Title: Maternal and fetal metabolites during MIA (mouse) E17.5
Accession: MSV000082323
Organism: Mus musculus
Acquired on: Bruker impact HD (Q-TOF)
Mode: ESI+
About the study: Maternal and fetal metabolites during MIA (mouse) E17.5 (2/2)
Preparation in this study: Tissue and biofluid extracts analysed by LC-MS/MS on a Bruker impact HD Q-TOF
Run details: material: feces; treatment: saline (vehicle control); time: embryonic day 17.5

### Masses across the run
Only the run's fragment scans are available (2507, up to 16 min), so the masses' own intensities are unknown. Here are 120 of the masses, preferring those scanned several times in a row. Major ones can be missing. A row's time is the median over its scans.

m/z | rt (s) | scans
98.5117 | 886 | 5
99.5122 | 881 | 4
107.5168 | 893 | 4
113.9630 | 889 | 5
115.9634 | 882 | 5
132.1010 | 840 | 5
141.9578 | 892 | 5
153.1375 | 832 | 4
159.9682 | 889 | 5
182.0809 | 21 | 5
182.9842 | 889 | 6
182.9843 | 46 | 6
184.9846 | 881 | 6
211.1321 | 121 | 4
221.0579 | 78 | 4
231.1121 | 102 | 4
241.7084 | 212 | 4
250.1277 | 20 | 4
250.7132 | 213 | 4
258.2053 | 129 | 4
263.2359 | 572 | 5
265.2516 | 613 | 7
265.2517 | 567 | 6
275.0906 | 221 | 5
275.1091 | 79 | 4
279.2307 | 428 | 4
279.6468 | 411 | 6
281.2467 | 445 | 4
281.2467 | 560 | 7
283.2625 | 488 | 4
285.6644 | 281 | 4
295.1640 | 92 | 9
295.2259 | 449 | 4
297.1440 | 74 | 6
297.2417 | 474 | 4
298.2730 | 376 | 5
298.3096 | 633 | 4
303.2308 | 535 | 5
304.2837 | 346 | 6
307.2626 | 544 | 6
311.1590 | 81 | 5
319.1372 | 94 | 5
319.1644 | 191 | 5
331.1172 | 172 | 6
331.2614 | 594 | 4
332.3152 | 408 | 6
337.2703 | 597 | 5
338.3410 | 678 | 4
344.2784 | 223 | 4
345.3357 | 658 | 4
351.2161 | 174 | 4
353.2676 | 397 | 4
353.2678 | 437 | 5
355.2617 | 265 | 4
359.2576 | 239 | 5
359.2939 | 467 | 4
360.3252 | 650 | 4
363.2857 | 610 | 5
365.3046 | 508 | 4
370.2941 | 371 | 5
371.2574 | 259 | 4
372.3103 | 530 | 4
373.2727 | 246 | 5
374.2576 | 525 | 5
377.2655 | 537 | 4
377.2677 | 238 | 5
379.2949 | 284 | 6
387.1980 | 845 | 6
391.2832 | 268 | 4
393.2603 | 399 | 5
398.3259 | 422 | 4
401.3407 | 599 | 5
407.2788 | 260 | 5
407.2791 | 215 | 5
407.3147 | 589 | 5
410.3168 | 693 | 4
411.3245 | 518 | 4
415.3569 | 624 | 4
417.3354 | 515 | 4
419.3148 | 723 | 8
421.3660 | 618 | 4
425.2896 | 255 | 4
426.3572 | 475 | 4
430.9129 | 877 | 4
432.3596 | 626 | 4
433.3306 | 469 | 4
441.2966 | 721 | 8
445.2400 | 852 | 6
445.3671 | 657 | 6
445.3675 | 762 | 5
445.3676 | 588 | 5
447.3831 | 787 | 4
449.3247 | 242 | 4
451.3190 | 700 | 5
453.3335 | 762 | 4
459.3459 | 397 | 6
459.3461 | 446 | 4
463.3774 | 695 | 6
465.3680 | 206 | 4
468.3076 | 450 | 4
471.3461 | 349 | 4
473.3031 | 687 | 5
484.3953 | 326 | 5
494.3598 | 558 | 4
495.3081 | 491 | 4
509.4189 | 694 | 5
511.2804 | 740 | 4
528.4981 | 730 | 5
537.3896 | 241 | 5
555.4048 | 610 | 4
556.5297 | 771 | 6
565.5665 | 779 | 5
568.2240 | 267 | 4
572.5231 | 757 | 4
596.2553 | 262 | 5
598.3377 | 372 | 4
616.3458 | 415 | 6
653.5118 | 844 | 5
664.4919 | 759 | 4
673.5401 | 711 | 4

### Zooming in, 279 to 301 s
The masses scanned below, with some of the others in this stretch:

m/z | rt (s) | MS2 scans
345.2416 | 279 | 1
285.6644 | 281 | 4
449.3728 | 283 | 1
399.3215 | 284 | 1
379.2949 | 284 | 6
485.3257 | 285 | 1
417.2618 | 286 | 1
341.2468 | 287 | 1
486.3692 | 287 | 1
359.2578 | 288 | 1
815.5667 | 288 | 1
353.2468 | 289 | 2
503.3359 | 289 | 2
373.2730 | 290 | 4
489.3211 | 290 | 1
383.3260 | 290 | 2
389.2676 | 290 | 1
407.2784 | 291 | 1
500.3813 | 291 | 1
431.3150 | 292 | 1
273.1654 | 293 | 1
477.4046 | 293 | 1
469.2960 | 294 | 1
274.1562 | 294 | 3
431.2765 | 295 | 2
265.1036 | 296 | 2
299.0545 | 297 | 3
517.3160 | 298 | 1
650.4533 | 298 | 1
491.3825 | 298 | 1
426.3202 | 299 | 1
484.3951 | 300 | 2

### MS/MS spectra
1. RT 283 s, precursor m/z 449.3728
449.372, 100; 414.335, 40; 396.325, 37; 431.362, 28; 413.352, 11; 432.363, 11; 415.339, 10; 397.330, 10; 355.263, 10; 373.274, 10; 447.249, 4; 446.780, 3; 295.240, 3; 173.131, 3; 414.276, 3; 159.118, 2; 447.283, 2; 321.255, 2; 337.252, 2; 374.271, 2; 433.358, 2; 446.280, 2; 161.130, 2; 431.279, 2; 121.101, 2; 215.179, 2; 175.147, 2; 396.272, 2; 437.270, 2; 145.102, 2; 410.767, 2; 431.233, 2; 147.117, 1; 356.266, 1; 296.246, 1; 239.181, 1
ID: Best ion formula, uncertain: C27H49N2O3+. This scan alone may not settle the call.
Annotated peaks:
m/z 121.101 C9H13+
m/z 173.131 C13H17+
m/z 175.147 C13H19+
m/z 215.179 C16H23+
m/z 321.255 C24H33+
m/z 396.325 C27H42NO+ (2 H2O + NH3 lost)
m/z 413.352 C27H45N2O+ (2 H2O lost)
m/z 414.335 C27H44NO2+ (H2O + NH3 lost)
m/z 431.362 C27H47N2O2+ (H2O lost)
m/z 449.372 precursor

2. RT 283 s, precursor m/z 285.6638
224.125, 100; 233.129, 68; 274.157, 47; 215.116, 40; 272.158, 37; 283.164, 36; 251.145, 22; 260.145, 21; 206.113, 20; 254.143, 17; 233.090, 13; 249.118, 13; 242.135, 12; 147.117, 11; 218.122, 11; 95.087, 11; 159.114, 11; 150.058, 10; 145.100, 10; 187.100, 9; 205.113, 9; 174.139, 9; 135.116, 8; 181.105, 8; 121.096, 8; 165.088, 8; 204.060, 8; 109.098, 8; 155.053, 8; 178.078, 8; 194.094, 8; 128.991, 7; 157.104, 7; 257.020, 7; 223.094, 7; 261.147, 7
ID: Unassigned.

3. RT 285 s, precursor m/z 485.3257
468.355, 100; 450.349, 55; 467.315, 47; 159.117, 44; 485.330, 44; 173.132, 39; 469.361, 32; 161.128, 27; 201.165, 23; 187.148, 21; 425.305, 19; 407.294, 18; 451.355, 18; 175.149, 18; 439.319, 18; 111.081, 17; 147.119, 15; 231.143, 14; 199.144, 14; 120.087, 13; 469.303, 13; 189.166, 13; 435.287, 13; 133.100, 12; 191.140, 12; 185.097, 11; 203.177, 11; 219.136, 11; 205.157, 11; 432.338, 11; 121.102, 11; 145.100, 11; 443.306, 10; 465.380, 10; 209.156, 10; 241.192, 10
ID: Composition C30H45O5+; not identified further.

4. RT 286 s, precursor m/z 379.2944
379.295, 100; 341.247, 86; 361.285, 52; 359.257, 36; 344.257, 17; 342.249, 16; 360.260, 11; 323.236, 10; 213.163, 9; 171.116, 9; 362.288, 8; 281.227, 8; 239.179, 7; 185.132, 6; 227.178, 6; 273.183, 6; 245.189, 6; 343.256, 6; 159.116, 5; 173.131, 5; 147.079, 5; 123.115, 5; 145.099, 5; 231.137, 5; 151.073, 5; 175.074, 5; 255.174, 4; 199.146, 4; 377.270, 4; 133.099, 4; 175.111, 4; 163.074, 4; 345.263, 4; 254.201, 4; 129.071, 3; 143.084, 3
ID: Best ion formula, uncertain: C22H39N2O3+. This scan alone may not settle the call.

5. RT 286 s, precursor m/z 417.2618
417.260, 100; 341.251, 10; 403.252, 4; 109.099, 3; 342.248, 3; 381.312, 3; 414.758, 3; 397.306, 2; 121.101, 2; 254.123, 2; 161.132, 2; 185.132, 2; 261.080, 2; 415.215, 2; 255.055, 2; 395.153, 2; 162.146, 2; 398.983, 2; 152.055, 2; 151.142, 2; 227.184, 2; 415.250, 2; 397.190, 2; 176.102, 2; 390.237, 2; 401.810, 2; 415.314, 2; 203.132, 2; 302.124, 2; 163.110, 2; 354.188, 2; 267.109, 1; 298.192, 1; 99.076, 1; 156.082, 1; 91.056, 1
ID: Small ions: 161.132 C12H17+, 121.101 C9H13+.

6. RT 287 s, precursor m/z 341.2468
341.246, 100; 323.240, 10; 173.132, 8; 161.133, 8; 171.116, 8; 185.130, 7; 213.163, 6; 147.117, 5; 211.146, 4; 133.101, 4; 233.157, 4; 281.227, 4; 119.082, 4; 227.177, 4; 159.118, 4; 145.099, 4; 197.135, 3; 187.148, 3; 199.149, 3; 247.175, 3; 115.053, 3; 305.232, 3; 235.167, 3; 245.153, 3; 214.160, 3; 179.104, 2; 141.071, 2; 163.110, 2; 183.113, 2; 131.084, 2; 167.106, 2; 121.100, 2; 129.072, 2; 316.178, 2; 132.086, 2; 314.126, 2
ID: Composition C23H33O2+; not identified further.

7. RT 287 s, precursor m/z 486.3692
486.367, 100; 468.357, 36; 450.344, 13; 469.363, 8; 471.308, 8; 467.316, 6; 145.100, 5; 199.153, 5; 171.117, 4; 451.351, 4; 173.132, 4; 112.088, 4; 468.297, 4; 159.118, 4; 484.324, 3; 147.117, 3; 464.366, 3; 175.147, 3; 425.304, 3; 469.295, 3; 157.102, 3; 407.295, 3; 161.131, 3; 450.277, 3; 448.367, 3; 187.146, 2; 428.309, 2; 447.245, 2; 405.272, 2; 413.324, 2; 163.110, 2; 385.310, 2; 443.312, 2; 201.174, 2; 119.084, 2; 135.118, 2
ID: Candidate ion formulas, none certain: C29H48N3O3+ 0.22. Mass differences fit H2O to 468.357. Small ions: 173.132 C13H17+, 171.117 C13H15+, 147.117 C11H15+, 145.100 C11H13+.

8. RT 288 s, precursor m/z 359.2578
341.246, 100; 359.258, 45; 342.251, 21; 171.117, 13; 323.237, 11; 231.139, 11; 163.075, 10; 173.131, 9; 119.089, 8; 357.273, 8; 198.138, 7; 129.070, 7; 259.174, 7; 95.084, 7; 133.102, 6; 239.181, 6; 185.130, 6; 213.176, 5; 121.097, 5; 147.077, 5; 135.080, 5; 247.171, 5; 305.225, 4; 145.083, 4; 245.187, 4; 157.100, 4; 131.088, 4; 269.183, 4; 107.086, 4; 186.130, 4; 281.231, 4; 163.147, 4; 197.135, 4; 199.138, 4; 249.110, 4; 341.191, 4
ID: Composition C23H35O3+; not identified further.
Annotated peaks:
m/z 95.084 C7H11+
m/z 129.070 C10H9+
m/z 135.080 C9H11O+
m/z 157.100 C12H13+
m/z 163.075 C10H11O2+ (C13H24O lost)
m/z 171.117 C13H15+ (C10H20O3 lost)
m/z 173.131 C13H17+ (C10H18O3 lost)
m/z 305.225 C23H29+ (3 H2O lost)
m/z 323.237 C23H31O+ (2 H2O lost)
m/z 341.246 C23H33O2+ (H2O lost)
m/z 359.258 precursor
Structure candidates for C23H38O5 [M+H-2H2O]+, most likely first:
Norcholic acid, CC(CC(=O)O)C1CCC2C3C(O)CC4CC(O)CCC4(C)C3CC(O)C12C 0.21
none of these 0.79

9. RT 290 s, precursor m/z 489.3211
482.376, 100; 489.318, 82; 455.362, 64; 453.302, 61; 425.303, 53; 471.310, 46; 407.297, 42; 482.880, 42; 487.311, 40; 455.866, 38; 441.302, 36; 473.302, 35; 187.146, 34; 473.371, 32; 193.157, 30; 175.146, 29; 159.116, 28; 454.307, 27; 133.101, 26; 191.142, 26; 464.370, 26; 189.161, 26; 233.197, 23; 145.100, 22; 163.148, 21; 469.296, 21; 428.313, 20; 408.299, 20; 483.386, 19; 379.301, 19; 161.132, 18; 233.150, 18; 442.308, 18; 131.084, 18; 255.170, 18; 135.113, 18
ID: Composition C29H45O6+; not identified further. This scan alone may not settle the call. Much of the strong signal is not assigned to this ion.

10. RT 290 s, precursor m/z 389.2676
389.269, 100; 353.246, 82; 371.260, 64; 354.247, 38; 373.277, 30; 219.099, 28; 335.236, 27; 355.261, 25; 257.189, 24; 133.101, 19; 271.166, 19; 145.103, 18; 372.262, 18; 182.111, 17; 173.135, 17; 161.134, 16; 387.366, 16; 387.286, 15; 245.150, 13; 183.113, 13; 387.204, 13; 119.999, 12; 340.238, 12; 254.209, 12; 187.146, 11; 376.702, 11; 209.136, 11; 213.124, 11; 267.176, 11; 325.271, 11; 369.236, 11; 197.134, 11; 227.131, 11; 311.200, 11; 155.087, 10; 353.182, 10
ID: Composition C24H37O4+; not identified further.

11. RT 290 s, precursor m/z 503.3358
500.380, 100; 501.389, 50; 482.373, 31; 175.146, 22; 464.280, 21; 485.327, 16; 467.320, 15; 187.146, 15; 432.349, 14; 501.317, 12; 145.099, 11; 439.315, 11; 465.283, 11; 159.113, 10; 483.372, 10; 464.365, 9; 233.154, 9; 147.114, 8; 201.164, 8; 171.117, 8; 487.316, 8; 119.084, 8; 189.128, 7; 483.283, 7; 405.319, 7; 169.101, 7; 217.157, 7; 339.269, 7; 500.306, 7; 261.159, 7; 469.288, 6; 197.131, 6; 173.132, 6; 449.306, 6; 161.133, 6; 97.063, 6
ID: Best ion formula, uncertain: C30H47O6+. Much of the strong signal is not assigned to this ion.

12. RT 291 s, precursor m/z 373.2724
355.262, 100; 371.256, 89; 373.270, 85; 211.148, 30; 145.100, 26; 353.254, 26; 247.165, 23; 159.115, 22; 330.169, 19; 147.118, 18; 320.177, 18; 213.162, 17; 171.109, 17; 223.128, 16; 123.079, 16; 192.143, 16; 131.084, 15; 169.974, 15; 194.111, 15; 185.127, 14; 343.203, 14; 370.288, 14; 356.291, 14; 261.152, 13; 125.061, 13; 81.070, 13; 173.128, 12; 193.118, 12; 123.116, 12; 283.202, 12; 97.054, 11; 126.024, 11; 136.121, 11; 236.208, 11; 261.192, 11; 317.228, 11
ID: Composition C24H37O3+; not identified further.

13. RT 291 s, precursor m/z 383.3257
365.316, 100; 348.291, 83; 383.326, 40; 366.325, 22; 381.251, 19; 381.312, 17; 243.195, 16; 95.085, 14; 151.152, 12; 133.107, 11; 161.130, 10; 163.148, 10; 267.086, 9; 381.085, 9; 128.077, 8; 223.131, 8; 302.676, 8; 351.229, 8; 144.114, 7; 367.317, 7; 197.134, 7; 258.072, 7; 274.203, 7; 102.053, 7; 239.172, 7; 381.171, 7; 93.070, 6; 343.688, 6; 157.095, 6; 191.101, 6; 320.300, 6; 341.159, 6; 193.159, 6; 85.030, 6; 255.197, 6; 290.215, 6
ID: Best ion formula, uncertain: C22H43N2O3+.

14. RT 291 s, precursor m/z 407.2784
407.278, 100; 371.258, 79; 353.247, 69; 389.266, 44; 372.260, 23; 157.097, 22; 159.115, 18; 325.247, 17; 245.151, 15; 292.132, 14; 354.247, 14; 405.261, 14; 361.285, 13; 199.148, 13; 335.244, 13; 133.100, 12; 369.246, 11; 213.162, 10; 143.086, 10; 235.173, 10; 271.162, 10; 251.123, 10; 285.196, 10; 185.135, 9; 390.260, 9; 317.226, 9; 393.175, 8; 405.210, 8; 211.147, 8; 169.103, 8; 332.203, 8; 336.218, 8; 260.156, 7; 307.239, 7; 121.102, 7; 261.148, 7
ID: Composition C24H39O5+; not identified further.

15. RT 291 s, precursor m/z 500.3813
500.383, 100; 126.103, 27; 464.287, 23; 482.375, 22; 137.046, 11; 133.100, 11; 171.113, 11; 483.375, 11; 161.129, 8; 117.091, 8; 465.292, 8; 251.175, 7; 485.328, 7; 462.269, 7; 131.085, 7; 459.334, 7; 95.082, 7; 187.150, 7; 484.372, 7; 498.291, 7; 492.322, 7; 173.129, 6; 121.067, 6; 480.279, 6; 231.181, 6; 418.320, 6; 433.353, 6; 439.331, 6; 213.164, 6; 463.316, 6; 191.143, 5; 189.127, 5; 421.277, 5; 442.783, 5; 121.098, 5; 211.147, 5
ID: Small ions: 133.100 C10H13+, 131.085 C10H11+, 117.091 C6H13O2+.

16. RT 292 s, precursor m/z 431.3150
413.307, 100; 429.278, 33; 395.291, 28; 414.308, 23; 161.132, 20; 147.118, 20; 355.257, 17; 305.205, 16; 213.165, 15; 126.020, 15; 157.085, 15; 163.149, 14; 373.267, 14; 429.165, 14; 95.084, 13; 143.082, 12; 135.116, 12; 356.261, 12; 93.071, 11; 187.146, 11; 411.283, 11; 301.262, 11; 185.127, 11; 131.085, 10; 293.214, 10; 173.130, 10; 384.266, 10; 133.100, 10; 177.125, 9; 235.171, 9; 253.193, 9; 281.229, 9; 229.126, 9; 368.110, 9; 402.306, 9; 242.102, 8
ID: Composition C27H43O4+; not identified further.

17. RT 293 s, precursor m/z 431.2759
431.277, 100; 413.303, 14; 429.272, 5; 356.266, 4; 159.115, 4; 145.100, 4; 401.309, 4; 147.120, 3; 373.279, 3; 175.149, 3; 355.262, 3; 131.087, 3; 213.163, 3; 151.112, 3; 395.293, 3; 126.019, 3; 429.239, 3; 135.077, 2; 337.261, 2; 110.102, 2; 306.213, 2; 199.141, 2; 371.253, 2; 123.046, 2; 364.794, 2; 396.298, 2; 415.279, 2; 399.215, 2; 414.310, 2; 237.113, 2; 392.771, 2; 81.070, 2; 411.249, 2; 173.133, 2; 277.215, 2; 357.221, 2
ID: Best ion formula, uncertain: C24H40NaO5+.

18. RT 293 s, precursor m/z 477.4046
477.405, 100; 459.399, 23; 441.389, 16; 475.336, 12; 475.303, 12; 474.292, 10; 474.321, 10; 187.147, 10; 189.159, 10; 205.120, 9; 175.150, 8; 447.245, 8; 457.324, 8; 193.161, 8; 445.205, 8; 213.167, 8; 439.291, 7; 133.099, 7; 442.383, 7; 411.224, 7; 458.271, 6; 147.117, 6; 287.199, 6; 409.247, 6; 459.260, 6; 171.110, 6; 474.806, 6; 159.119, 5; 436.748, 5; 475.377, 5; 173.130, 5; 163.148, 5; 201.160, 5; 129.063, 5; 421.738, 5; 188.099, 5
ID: Small ions: 163.148 C12H19+.

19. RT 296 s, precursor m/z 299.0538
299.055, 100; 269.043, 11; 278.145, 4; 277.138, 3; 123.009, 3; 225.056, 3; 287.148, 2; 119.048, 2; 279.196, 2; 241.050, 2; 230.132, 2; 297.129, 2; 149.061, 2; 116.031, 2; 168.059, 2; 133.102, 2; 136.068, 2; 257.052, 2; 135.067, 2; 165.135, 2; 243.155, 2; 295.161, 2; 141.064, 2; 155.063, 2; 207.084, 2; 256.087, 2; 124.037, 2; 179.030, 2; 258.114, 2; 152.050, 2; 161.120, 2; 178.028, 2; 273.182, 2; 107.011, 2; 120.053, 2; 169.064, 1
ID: Best ion formula, uncertain: C16H11O6+.

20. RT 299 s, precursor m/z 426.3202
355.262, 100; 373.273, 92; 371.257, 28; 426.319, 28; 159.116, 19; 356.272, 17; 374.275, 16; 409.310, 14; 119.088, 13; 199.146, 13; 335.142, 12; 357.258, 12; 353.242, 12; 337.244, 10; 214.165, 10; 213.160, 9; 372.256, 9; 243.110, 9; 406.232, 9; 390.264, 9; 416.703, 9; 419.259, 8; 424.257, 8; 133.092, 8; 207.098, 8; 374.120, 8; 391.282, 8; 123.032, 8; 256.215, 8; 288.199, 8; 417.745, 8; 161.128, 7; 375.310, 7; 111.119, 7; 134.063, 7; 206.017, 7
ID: [M+NH4]+ of C24H40O5; a weak lead is cholic acid, CC(CCC(=O)O)C1CCC2C3C(O)CC4CC(O)CCC4(C)C3CC(O)C12C or something close to it.
Annotated peaks:
m/z 159.116 C12H15+
m/z 355.262 C24H35O2+
m/z 373.273 C24H37O3+ (2 H2O + NH3 lost)
m/z 391.282 C24H39O4+ (H2O + NH3 lost)
m/z 426.319 precursor
Structure candidates for C24H40O5 [M+NH4]+, most likely first:
cholic acid, CC(CCC(=O)O)C1CCC2C3C(O)CC4CC(O)CCC4(C)C3CC(O)C12C 0.10
1,3,12-Trihydroxycholan-24-oic acid, CC(CCC(=O)O)C1CCC2C3CCC4CC(O)CC(O)C4(C)C3CC(O)C12C 0.08
1beta,3alpha,7alpha-Trihydroxy-5beta-cholan-24-oic Acid, CC(CCC(=O)O)C1CCC2C3C(O)CC4CC(O)CC(O)C4(C)C3CCC12C 0.05
none of these 0.77

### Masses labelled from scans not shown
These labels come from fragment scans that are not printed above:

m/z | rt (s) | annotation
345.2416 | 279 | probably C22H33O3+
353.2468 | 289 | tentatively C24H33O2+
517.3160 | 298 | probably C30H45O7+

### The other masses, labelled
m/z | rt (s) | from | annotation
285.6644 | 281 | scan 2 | not assigned
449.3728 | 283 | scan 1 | tentatively C27H49N2O3+
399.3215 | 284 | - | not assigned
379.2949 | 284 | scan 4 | tentatively C22H39N2O3+
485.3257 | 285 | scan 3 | probably C30H45O5+
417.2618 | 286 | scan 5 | not assigned
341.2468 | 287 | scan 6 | probably C23H33O2+
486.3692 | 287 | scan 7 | not assigned
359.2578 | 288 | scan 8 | C23H35O3+
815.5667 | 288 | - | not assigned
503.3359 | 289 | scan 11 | tentatively C30H47O6+ (the spectrum may be mixed)
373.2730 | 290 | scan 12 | probably C24H37O3+
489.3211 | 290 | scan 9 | probably C29H45O6+ (the spectrum may be mixed)
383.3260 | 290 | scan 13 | tentatively C22H43N2O3+
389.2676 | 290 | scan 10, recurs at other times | probably C24H37O4+ (perhaps background, or a peak's tail)
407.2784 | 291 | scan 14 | probably C24H39O5+
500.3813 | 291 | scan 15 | not assigned
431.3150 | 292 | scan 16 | probably C27H43O4+
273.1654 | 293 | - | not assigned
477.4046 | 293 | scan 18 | not assigned
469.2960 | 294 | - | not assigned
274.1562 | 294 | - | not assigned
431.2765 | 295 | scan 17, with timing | probably [M+Na]+ of the molecule that gives 426.3202 (tentatively cholic acid or an isomer)
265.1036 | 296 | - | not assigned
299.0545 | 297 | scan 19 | tentatively C16H11O6+
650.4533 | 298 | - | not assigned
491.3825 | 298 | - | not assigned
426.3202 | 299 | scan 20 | tentatively cholic acid or an isomer, C24H40O5 [M+NH4]+
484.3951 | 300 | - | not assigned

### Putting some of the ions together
- At 299 s, 2 masses probably come from one molecule, tentatively cholic acid or an isomer (C24H40O5): 426.3202 [M+NH4]+ and 431.2765 [M+Na]+.